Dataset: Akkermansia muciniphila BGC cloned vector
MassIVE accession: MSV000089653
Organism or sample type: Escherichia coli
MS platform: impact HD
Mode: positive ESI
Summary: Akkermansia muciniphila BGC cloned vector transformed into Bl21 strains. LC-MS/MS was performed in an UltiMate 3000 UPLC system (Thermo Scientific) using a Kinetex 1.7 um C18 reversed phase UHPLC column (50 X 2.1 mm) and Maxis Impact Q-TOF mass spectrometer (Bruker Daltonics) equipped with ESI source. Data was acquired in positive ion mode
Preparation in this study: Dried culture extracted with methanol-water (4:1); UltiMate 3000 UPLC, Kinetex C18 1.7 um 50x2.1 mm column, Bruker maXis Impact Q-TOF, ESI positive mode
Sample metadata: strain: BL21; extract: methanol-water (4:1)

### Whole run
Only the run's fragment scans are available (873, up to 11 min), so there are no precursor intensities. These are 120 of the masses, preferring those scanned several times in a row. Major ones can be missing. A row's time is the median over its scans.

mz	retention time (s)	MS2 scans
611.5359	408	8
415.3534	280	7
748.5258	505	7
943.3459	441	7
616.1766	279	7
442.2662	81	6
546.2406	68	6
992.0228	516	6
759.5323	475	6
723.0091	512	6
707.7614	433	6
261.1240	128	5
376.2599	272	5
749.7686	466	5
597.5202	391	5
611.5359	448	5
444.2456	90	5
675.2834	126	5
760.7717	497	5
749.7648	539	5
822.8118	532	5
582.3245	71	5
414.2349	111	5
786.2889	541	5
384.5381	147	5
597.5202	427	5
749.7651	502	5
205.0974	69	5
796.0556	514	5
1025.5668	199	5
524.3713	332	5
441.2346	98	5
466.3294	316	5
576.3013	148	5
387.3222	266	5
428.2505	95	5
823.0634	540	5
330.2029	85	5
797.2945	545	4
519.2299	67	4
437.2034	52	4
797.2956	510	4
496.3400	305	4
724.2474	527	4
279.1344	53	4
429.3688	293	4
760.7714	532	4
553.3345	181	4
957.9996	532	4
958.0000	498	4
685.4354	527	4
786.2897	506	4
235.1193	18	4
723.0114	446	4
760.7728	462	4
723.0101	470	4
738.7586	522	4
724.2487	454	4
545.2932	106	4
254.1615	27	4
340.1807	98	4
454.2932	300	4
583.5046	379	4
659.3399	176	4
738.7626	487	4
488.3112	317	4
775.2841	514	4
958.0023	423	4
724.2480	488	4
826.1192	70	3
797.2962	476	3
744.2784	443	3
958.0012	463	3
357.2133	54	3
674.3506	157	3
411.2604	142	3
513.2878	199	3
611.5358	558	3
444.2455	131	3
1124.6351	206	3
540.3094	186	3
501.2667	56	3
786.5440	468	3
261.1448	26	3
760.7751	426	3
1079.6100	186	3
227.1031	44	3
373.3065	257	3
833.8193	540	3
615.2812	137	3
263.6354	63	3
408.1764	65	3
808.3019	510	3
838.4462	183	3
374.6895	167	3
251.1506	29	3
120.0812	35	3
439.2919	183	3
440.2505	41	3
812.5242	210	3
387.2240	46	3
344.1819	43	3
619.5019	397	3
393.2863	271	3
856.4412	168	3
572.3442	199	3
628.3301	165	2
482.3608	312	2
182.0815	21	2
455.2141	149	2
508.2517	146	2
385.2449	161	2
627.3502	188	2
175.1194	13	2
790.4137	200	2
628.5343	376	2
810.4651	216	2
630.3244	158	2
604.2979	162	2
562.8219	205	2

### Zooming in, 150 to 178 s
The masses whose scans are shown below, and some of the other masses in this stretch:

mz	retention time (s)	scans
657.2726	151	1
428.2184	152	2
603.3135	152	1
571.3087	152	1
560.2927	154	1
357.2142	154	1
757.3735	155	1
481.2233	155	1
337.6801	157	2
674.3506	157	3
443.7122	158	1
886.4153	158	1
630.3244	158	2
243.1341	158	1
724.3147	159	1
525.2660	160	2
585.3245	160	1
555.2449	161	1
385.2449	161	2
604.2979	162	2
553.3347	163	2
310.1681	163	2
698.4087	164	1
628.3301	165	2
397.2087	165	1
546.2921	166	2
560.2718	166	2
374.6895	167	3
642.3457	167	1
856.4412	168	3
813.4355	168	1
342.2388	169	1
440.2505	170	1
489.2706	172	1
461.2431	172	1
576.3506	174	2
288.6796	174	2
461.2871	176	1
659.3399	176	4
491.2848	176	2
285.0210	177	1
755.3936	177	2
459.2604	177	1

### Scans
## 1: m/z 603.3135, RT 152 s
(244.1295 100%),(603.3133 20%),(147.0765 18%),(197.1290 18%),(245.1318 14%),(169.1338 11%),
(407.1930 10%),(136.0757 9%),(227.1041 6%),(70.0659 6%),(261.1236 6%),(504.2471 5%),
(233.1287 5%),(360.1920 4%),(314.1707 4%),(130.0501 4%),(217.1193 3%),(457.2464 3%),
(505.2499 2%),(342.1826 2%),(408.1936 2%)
[M+H]+ of C29H42N6O8; probably CC(C)C(N)C(=O)N1CCCC1C(=O)NC(Cc1ccc(O)cc1)C(=O)N1CCCC1C(=O)NC(CCC(N)=O)C(=O)O or a near isomer.
Annotated peaks: 70.0659 C4H8N+ | 136.0757 C8H10NO+ | 147.0765 C5H11N2O3+ | 169.1338 C9H17N2O+ | 197.1290 C10H17N2O2+ | 233.1287 C13H17N2O2+ | 244.1295 C10H18N3O4+ | 261.1236 C14H17N2O3+ | 360.1920 C19H26N3O4+ | 407.1930 C19H27N4O6+ | 504.2471 C24H34N5O7+ (C5H9NO lost) | 603.3133 precursor

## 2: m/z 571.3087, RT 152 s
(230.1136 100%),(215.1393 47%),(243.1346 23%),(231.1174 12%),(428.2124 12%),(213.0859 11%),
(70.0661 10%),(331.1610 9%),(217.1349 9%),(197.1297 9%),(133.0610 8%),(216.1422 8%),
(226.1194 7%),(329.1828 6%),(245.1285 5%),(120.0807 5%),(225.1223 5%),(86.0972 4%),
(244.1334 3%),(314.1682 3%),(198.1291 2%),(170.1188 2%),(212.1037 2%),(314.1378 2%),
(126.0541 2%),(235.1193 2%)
Tentatively CCC(C)C(NC(=O)C(N)CCC(=O)O)C(=O)NC(C(=O)N1CCCC1C(=O)NC(CC(N)=O)C(=O)O)C(C)C or a related isomer (C25H42N6O9, [M+H]+).
Structure candidates for C25H42N6O9 [M+H]+, most likely first: 0.13 CCC(C)C(NC(=O)C(N)CCC(=O)O)C(=O)NC(C(=O)N1CCCC1C(=O)NC(CC(N)=O)C(=O)O)C(C)C | 0.87 none of these
Annotated peaks: 70.0661 C4H8N+ | 86.0972 C5H12N+ | 120.0807 C8H10N+ | 133.0610 C4H9N2O3+ | 197.1297 C10H17N2O2+ | 213.0859 C7H11N5O3+• | 215.1393 C10H19N2O3+ | 217.1349 C13H17N2O+ | 226.1194 C10H16N3O3+ | 230.1136 C9H16N3O4+ | 243.1346 C11H19N2O4+ | 245.1285 C14H17N2O2+ | 331.1610 C13H23N4O6+

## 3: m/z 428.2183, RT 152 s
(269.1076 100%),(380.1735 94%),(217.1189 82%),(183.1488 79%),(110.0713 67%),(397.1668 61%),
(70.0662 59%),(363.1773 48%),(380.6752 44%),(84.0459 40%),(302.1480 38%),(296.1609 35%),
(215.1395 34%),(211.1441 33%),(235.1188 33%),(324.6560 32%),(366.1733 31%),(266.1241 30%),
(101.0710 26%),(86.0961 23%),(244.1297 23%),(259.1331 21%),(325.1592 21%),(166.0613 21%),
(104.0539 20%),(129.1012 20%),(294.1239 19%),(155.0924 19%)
Fragments with one fitting formula: 110.0713 C5H8N3+, 101.0710 C4H9N2O+, 86.0961 C5H12N+.

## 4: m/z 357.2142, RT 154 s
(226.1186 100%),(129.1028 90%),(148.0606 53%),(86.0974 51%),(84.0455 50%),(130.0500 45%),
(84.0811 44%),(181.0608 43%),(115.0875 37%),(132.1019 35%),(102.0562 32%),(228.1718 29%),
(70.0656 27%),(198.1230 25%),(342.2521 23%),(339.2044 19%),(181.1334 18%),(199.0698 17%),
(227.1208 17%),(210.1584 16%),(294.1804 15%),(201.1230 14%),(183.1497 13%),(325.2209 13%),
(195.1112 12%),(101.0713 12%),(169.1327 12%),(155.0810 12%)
C16H29N4O5+; most likely C16H28N4O5 as [M+H]+. No structure assigned.
Annotated peaks: 70.0656 C4H8N+ | 84.0455 C4H6NO+ | 84.0811 C5H10N+ | 86.0974 C5H12N+ | 101.0713 C4H9N2O+ | 102.0562 C4H8NO2+ | 115.0875 C5H11N2O+ | 129.1028 C6H13N2O+ | 130.0500 C5H8NO3+ | 132.1019 C6H14NO2+ | 148.0606 C5H10NO4+ | 155.0810 C7H11N2O2+ | 181.0608 C8H9N2O3+ | 181.1334 C10H17N2O+ | 183.1497 C10H19N2O+ | 201.1230 C9H17N2O3+ | 226.1186 C10H16N3O3+ | 228.1718 C11H22N3O2+ | 339.2044 C16H27N4O4+ (H2O lost)

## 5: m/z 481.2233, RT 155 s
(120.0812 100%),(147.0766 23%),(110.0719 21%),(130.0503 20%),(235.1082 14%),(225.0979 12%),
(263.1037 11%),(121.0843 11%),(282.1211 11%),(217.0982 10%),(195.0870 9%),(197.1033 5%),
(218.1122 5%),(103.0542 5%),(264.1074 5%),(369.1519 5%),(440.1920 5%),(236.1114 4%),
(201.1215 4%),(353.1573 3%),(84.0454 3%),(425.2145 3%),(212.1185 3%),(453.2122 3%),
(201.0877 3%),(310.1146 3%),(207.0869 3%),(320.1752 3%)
Fragments with one fitting formula: 147.0766 C5H11N2O3+, 130.0503 C5H8NO3+, 120.0812 C8H10N+, 110.0719 C5H8N3+, 103.0542 C8H7+.

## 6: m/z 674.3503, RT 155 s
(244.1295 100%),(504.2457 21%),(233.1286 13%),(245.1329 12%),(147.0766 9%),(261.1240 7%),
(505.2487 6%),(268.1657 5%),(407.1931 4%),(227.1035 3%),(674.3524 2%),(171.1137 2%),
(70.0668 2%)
Tentatively CC(N)C(=O)NC(C(=O)N1CCCC1C(=O)NC(Cc1ccc(O)cc1)C(=O)N1CCCC1C(=O)NC(CCC(N)=O)C(=O)O)C(C)C or a related isomer (C32H47N7O9, [M+H]+).
Annotated peaks: 147.0766 C5H11N2O3+ | 233.1286 C13H17N2O2+ | 244.1295 C10H18N3O4+ | 261.1240 C14H17N2O3+ | 268.1657 C13H22N3O3+ | 407.1931 C19H27N4O6+ | 504.2457 C24H34N5O7+ | 674.3524 precursor

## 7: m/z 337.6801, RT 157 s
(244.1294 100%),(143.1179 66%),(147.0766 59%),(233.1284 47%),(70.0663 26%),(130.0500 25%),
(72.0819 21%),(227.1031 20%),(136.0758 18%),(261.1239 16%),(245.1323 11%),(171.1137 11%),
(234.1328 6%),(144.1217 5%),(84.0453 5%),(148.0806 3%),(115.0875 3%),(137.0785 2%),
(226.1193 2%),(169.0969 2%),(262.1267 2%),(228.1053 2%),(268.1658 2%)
Fragments with one fitting formula: 136.0758 C8H10NO+, 130.0500 C5H8NO3+, 84.0453 C4H6NO+.

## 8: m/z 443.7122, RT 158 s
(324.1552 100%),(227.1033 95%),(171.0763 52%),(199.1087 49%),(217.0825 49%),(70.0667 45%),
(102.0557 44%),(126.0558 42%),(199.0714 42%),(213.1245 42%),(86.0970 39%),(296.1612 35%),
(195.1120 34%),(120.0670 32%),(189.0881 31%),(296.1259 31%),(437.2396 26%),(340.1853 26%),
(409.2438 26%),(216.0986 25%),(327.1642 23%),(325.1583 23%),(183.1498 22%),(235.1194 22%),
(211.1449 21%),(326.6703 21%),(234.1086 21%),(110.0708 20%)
Fragments with one fitting formula: 171.0763 C7H11N2O3+, 126.0558 C6H8NO2+, 102.0557 C4H8NO2+, 86.0970 C5H12N+.

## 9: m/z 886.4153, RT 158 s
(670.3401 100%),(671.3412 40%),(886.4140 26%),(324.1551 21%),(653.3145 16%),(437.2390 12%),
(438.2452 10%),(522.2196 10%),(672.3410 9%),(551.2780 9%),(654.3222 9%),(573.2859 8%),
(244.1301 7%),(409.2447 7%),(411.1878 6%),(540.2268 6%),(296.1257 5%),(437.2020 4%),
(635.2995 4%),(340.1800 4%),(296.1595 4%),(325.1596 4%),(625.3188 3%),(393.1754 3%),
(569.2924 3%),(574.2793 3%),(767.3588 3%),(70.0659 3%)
C37H60N9O16+; most likely C37H59N9O16 as [M+H]+. No structure assigned.
Annotated peaks: 244.1301 C10H18N3O4+ | 886.4140 precursor

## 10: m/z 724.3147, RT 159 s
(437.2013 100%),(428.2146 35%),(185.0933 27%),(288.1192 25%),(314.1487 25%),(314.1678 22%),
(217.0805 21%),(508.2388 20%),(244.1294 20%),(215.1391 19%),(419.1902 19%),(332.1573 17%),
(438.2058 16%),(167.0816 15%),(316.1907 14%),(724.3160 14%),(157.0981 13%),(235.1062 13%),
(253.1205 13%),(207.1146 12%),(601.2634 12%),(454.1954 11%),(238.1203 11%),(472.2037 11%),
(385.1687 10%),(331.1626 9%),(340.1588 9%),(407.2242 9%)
C31H46N7O13+; most likely C31H45N7O13 as [M+H]+. No structure assigned.
Structure candidates for C31H45N7O13 [M+H]+, most likely first: 0.16 CC(NC(=O)C(CCC(=O)O)NC(=O)C(N)CO)C(=O)N1CCCC1C(=O)NC(CO)C(=O)NC(Cc1ccccc1)C(=O)NC(CO)C(=O)O (in silico) | 0.04 CC(NC(=O)C(CO)NC(=O)C(N)CCC(=O)O)C(=O)N1CCCC1C(=O)NC(CO)C(=O)NC(Cc1ccccc1)C(=O)NC(CO)C(=O)O (in silico) | 0.80 none of these
Annotated peaks: 157.0981 C7H13N2O2+ | 167.0816 C8H11N2O2+ | 185.0933 C8H13N2O3+ | 215.1391 C10H19N2O3+ | 217.0805 C6H11N5O4+• | 238.1203 C13H18O4+• | 244.1294 C10H18N3O4+ | 253.1205 C13H13N6+ | 288.1192 C11H18N3O6+ | 314.1678 C9H24N5O7+ | 316.1907 C19H26NO3+ | 331.1626 C13H23N4O6+ | 340.1588 C9H22N7O7+ | 385.1687 C11H25N6O9+ | 407.2242 C26H31O4+ | 419.1902 C15H27N6O8+ | 454.1954 C19H28N5O8+ | 724.3160 precursor

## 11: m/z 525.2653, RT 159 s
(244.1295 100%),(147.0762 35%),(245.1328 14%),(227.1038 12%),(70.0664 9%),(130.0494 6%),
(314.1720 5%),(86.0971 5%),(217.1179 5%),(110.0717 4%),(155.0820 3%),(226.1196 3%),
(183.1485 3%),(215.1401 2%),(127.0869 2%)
C23H37N6O8+; most likely C23H36N6O8 as [M+H]+. No structure assigned.
Structure candidates for C23H36N6O8 [M+H]+, most likely first: 0.09 CC(C)CC(NC(=O)CNC(=O)C1CCC(=O)N1)C(=O)N1CCCC1C(=O)NC(CCC(N)=O)C(=O)O (in silico) | 0.04 CCC(C)C(NC(=O)CNC(=O)C1CCC(=O)N1)C(=O)N1CCCC1C(=O)NC(CCC(N)=O)C(=O)O (in silico) | 0.87 none of these
Annotated peaks: 86.0971 C5H12N+ | 130.0494 C5H8NO3+ | 147.0762 C5H11N2O3+ | 244.1295 C10H18N3O4+ | 314.1720 C14H24N3O5+

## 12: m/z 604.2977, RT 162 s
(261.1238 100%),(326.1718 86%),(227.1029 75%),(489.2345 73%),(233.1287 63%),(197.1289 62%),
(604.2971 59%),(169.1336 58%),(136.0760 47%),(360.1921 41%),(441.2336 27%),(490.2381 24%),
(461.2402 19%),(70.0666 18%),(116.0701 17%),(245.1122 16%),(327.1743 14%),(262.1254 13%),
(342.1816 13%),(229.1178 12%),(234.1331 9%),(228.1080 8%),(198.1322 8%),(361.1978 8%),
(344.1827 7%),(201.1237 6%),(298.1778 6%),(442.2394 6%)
[M+H]+ of C29H41N5O9; probably beta-casochemotide-1, CC(C)C(NC(=O)C1CCCN1C(=O)C(N)Cc1ccc(O)cc1)C(=O)NC(CCC(=O)O)C(=O)N1CCCC1C(=O)O or a near isomer. Likely class: Polypeptides.
Annotated peaks: 116.0701 C5H10NO2+ | 136.0760 C8H10NO+ | 169.1336 C9H17N2O+ | 197.1289 C10H17N2O2+ | 201.1237 C9H17N2O3+ | 227.1029 C10H15N2O4+ | 229.1178 C8H15N5O3+• | 233.1287 C13H17N2O2+ | 245.1122 C8H15N5O4+• | 261.1238 C14H17N2O3+ | 298.1778 C14H24N3O4+ | 326.1718 C15H24N3O5+ | 342.1816 C19H24N3O3+ | 344.1827 C15H26N3O6+ | 360.1921 C19H26N3O4+ | 461.2402 C23H33N4O6+ | 489.2345 C24H33N4O7+ | 604.2971 precursor

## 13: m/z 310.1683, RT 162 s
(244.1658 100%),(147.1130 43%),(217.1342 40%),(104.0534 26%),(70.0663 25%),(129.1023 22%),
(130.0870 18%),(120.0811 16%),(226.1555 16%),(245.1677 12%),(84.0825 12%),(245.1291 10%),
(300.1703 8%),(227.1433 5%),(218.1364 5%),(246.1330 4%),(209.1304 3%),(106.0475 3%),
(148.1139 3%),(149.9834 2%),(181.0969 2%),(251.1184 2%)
Fragments with one fitting formula: 130.0870 C6H12NO2+, 129.1023 C6H13N2O+, 120.0811 C8H10N+.

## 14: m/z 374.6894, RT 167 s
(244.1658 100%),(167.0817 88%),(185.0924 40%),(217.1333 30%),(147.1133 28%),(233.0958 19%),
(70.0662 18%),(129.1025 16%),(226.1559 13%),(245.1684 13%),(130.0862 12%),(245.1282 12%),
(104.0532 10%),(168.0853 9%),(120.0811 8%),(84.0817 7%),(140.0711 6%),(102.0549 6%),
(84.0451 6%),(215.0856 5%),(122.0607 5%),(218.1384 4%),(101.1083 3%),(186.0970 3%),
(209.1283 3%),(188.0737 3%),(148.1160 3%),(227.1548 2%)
Fragments with one fitting formula: 167.0817 C8H11N2O2+, 147.1133 C6H15N2O2+, 140.0711 C7H10NO2+, 129.1025 C6H13N2O+, 122.0607 C7H8NO+, 120.0811 C8H10N+, 102.0549 C4H8NO2+, 84.0451 C4H6NO+.

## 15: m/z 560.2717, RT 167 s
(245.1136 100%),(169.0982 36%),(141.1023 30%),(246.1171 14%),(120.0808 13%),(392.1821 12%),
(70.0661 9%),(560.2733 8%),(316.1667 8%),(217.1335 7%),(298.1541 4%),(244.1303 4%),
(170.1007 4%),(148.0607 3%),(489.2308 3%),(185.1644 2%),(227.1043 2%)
[M+H]+ of C27H37N5O8; probably CC(N)C(=O)N1CCCC1C(=O)NC(Cc1ccccc1)C(=O)N1CCCC1C(=O)NC(CCC(=O)O)C(=O)O or a near isomer.
Annotated peaks: 70.0661 C4H8N+ | 120.0808 C8H10N+ | 141.1023 C7H13N2O+ | 169.0982 C8H13N2O2+ | 217.1335 C13H17N2O+ | 244.1303 C10H18N3O4+ | 245.1136 C10H17N2O5+ | 316.1667 C17H22N3O3+ | 392.1821 C19H26N3O6+ | 560.2733 precursor

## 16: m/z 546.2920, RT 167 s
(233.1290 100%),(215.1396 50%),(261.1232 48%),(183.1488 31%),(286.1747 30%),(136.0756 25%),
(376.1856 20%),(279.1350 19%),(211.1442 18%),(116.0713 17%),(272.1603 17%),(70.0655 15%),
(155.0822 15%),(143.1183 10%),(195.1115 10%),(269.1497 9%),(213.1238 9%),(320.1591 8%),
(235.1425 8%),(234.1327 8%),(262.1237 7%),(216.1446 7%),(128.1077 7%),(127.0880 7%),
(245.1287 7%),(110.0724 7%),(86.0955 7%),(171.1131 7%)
C27H40N5O7+; most likely C27H39N5O7 as [M+H]+. No structure assigned.
Annotated peaks: 70.0655 C4H8N+ | 110.0724 C5H8N3+ | 116.0713 C5H10NO2+ | 128.1077 C7H14NO+ | 136.0756 C8H10NO+ | 143.1183 C7H15N2O+ | 155.0822 C7H11N2O2+ | 171.1131 C8H15N2O2+ | 211.1442 C11H19N2O2+ | 213.1238 C10H17N2O3+ | 215.1396 C10H19N2O3+ | 233.1290 C13H17N2O2+ | 245.1287 C14H17N2O2+ | 261.1232 C14H17N2O3+ | 269.1497 C13H21N2O4+ | 272.1603 C12H22N3O4+ | 279.1350 C14H19N2O4+

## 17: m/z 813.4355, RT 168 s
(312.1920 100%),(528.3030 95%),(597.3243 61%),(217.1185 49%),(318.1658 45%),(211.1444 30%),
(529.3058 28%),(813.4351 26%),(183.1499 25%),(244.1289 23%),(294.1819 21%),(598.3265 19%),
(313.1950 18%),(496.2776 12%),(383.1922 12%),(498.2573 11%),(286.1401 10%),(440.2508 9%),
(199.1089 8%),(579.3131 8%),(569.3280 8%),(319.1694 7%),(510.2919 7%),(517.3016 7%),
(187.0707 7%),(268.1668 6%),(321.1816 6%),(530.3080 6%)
C36H61N8O13+; most likely C36H60N8O13 as [M+H]+. No structure assigned.
Annotated peaks: 183.1499 C10H19N2O+ | 199.1089 C9H15N2O3+ | 211.1444 C11H19N2O2+ | 217.1185 C9H17N2O4+ | 268.1668 C13H22N3O3+ | 286.1401 C12H20N3O5+ | 294.1819 C15H24N3O3+ | 312.1920 C15H26N3O4+ | 321.1816 C17H25N2O4+ | 813.4351 precursor

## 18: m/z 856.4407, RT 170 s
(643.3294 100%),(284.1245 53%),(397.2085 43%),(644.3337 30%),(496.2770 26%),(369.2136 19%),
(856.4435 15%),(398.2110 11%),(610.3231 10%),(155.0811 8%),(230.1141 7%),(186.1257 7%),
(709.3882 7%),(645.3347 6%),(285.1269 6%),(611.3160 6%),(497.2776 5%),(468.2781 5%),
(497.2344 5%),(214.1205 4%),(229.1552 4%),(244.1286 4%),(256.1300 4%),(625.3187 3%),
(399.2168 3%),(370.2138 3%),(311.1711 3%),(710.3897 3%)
C37H62N9O14+; most likely C37H61N9O14 as [M+H]+. No structure assigned.
Structure candidates for C37H61N9O14 [M+H]+, most likely first: 0.07 CCC(C)C(NC(=O)C(CCC(=O)O)NC(=O)CNC(=O)C1CCCN1C(=O)C(NC(=O)C(N)CC(N)=O)C(C)C)C(=O)NC(C(=O)NC(CCC(=O)O)C(=O)O)C(C)C (in silico) | 0.04 CC(C)CC(NC(=O)C(CCC(=O)O)NC(=O)CNC(=O)C1CCCN1C(=O)C(NC(=O)C(N)CC(N)=O)C(C)C)C(=O)NC(C(=O)NC(CCC(=O)O)C(=O)O)C(C)C (in silico) | 0.89 none of these
Annotated peaks: 155.0811 C7H11N2O2+ | 230.1141 C9H16N3O4+ | 284.1245 C12H18N3O5+ | 856.4435 precursor

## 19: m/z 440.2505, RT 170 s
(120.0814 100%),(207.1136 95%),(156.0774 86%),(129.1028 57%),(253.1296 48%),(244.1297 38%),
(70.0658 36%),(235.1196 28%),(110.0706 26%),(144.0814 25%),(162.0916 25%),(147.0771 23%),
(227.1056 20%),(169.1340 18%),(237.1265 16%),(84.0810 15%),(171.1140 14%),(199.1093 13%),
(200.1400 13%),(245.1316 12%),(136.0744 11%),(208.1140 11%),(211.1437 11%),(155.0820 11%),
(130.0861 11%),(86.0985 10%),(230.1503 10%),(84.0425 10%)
Fragments with one fitting formula: 169.1340 C9H17N2O+, 156.0774 C6H10N3O2+, 155.0820 C7H11N2O2+, 147.0771 C5H11N2O3+, 144.0814 C10H10N+, 129.1028 C6H13N2O+, 120.0814 C8H10N+, 84.0810 C5H10N+, 70.0658 C4H8N+. Tentative formulas, best first: C20H34N5O6+, score 0.10.

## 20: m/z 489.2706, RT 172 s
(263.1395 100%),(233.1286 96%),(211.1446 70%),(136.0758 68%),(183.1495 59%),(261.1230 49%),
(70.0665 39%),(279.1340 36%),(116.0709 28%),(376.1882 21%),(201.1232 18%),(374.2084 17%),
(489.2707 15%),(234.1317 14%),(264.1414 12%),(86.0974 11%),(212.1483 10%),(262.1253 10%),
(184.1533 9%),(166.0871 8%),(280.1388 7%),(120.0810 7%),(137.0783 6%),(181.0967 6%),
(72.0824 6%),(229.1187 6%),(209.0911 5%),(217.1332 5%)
Tentatively CC(C)CC(N)C(=O)N1CCCC1C(=O)NC(Cc1ccc(O)cc1)C(=O)N1CCCC1C(=O)O or a related isomer (C25H36N4O6, [M+H]+).
Structure candidates for C25H36N4O6 [M+H]+, most likely first: 0.34 CC(C)CC(N)C(=O)N1CCCC1C(=O)NC(Cc1ccc(O)cc1)C(=O)N1CCCC1C(=O)O | 0.06 CCC(C)C(N)C(=O)N1CCCC1C(=O)NC(Cc1ccc(O)cc1)C(=O)N1CCCC1C(=O)O (in silico) | 0.60 none of these
Annotated peaks: 86.0974 C5H12N+ | 116.0709 C5H10NO2+ | 120.0810 C8H10N+ | 136.0758 C8H10NO+ | 166.0871 C9H12NO2+ | 181.0967 C9H13N2O2+ | 183.1495 C10H19N2O+ | 201.1232 C9H17N2O3+ | 211.1446 C11H19N2O2+ | 217.1332 C13H17N2O+ | 229.1187 C10H17N2O4+ | 233.1286 C13H17N2O2+ | 263.1395 C14H19N2O3+ | 279.1340 C14H19N2O4+ | 374.2084 C20H28N3O4+ | 376.1882 C19H26N3O5+ | 489.2707 precursor

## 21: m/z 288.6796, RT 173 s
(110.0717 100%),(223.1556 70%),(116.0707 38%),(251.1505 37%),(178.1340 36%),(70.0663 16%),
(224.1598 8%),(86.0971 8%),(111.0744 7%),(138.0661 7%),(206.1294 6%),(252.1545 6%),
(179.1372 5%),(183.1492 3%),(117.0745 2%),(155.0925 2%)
Fragments with one fitting formula: 86.0971 C5H12N+.

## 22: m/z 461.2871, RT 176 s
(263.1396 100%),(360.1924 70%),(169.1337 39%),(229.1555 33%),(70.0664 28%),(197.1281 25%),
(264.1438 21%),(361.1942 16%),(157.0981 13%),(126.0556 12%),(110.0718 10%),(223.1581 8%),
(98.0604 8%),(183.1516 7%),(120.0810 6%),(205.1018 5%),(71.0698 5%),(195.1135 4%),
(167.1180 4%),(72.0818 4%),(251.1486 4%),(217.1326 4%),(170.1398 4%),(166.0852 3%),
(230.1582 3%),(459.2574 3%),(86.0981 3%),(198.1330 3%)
Fragments with one fitting formula: 169.1337 C9H17N2O+, 157.0981 C7H13N2O2+, 126.0556 C6H8NO2+, 120.0810 C8H10N+, 110.0718 C5H8N3+, 98.0604 C5H8NO+.

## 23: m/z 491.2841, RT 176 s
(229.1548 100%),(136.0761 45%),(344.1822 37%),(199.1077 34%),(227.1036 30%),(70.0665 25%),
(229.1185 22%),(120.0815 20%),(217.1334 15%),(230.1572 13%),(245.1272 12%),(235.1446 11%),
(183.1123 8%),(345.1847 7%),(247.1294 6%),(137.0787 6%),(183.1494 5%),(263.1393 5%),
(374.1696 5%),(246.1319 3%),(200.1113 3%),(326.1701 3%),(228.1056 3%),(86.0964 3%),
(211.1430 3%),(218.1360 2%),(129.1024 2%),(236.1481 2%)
Best ion formula, uncertain: C25H39N4O6+.
Annotated peaks: 120.0815 C8H10N+ | 136.0761 C8H10NO+ | 183.1123 C9H15N2O2+ | 183.1494 C10H19N2O+ | 199.1077 C9H15N2O3+ | 217.1334 C13H17N2O+ | 227.1036 C10H15N2O4+ | 229.1185 C10H17N2O4+ | 229.1548 C11H21N2O3+ | 235.1446 C13H19N2O2+ | 247.1294 C10H19N2O5+ | 263.1393 C14H19N2O3+ | 344.1822 C15H26N3O6+

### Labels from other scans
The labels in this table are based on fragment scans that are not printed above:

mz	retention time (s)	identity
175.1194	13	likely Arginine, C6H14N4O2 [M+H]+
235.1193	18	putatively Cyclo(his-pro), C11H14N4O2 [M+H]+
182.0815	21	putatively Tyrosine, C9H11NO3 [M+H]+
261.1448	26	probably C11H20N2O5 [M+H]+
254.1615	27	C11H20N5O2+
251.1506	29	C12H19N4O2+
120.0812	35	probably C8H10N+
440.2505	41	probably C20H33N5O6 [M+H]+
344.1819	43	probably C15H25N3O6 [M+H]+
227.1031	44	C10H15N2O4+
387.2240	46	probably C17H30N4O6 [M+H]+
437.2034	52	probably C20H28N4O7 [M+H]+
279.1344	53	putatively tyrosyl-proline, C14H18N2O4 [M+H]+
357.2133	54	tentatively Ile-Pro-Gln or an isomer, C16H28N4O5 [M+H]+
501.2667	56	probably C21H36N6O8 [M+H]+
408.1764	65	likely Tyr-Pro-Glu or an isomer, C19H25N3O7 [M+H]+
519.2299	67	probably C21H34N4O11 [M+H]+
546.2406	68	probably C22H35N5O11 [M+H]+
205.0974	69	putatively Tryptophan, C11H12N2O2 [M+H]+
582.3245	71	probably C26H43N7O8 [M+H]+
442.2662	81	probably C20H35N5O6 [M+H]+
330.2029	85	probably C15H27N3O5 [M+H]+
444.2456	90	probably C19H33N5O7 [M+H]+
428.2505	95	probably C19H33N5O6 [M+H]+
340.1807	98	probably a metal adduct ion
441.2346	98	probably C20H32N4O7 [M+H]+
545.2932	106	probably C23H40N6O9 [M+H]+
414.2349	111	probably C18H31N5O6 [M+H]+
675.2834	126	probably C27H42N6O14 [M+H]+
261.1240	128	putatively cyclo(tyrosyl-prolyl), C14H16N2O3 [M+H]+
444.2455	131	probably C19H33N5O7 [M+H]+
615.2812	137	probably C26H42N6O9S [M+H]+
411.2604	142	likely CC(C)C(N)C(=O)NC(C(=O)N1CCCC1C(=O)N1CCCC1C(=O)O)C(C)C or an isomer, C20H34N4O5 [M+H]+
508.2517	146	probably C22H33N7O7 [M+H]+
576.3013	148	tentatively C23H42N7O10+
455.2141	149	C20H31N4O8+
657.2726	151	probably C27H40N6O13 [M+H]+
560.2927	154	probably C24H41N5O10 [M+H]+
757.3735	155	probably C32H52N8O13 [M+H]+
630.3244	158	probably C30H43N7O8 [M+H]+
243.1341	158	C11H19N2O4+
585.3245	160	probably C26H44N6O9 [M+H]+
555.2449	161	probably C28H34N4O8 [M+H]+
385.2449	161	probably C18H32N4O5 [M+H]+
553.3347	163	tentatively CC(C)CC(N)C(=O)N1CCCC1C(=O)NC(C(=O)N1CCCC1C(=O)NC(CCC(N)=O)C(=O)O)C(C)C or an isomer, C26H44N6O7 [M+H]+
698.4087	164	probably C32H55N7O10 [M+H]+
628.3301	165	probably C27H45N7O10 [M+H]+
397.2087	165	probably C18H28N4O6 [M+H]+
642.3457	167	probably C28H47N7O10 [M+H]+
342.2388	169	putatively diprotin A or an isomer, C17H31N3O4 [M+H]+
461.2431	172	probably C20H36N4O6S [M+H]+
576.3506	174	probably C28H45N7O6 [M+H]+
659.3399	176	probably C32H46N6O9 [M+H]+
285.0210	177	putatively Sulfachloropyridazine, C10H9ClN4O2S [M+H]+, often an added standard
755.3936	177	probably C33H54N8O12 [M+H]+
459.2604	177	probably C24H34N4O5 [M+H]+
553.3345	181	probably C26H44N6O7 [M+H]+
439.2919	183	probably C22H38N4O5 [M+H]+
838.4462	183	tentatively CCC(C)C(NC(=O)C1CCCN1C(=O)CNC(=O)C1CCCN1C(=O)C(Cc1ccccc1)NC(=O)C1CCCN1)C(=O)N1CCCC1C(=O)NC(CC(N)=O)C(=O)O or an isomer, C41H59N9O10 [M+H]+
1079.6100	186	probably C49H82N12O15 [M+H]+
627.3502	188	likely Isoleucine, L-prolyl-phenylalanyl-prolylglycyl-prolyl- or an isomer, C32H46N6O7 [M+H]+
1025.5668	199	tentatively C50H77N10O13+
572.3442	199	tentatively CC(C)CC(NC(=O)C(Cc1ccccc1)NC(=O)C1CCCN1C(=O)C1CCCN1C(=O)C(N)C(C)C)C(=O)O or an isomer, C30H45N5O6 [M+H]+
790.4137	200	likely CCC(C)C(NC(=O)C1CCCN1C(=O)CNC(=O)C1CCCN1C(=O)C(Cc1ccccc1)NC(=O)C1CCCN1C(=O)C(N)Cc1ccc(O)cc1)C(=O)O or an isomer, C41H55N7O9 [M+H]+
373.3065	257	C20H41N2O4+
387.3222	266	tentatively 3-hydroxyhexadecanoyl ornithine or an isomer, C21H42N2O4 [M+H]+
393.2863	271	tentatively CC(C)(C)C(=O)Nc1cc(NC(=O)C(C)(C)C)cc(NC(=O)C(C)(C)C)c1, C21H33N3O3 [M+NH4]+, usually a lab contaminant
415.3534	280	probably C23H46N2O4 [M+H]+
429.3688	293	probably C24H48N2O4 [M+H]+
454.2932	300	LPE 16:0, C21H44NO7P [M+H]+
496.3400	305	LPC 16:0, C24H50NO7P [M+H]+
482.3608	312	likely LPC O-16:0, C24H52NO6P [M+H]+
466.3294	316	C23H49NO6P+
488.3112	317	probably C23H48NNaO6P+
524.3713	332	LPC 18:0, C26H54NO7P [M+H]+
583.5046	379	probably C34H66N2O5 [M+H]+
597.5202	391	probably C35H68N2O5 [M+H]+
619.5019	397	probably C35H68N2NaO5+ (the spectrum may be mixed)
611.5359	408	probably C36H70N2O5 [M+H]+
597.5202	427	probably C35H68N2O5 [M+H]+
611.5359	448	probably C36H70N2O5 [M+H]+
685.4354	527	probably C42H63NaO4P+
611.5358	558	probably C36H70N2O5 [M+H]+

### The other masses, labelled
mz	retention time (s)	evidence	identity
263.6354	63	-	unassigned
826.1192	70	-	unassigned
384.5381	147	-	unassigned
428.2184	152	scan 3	unassigned
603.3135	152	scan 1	likely CC(C)C(N)C(=O)N1CCCC1C(=O)NC(Cc1ccc(O)cc1)C(=O)N1CCCC1C(=O)NC(CCC(N)=O)C(=O)O or an isomer, C29H42N6O8 [M+H]+
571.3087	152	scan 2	tentatively CCC(C)C(NC(=O)C(N)CCC(=O)O)C(=O)NC(C(=O)N1CCCC1C(=O)NC(CC(N)=O)C(=O)O)C(C)C or an isomer, C25H42N6O9 [M+H]+
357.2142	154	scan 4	probably C16H28N4O5 [M+H]+
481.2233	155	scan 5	unassigned
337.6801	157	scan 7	unassigned
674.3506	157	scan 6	tentatively CC(N)C(=O)NC(C(=O)N1CCCC1C(=O)NC(Cc1ccc(O)cc1)C(=O)N1CCCC1C(=O)NC(CCC(N)=O)C(=O)O)C(C)C or an isomer, C32H47N7O9 [M+H]+
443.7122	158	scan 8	unassigned
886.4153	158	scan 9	probably C37H59N9O16 [M+H]+
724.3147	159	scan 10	probably C31H45N7O13 [M+H]+
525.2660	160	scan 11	probably C23H36N6O8 [M+H]+
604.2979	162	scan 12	likely beta-casochemotide-1 or an isomer, C29H41N5O9 [M+H]+
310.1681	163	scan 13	unassigned
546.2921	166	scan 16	probably C27H39N5O7 [M+H]+
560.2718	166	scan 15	likely CC(N)C(=O)N1CCCC1C(=O)NC(Cc1ccccc1)C(=O)N1CCCC1C(=O)NC(CCC(=O)O)C(=O)O or an isomer, C27H37N5O8 [M+H]+
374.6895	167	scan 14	unassigned
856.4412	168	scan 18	probably C37H61N9O14 [M+H]+
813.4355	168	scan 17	probably C36H60N8O13 [M+H]+
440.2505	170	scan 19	unassigned
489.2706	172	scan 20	tentatively CC(C)CC(N)C(=O)N1CCCC1C(=O)NC(Cc1ccc(O)cc1)C(=O)N1CCCC1C(=O)O or an isomer, C25H36N4O6 [M+H]+
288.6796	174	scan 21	unassigned
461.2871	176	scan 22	unassigned
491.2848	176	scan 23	tentatively C25H39N4O6+
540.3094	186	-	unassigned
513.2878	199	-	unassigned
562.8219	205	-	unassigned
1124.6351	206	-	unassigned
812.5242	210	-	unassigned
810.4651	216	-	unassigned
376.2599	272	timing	probably [M+H]+ of the molecule that gives 393.2863 (C21H33N3O3), usually a lab contaminant
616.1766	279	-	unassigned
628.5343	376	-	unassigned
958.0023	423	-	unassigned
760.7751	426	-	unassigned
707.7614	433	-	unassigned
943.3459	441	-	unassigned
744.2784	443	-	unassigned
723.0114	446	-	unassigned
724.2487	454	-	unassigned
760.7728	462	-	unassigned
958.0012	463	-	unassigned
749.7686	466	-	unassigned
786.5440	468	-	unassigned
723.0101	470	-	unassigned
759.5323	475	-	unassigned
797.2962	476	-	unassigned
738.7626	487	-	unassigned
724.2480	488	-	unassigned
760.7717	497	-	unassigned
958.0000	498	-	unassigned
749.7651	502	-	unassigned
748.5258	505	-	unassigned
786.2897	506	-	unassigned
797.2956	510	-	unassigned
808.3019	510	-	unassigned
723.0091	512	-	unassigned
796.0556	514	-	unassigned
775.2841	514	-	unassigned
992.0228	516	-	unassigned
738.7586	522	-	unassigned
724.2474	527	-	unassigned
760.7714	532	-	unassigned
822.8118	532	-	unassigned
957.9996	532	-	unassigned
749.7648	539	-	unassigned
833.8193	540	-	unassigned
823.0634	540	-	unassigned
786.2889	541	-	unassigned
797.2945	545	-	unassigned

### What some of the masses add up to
- At 271 s, 2 masses probably come from one molecule, tentatively CC(C)(C)C(=O)Nc1cc(NC(=O)C(C)(C)C)cc(NC(=O)C(C)(C)C)c1 (C21H33N3O3), usually a lab contaminant: 393.2863 [M+NH4]+ and 376.2599 [M+H]+.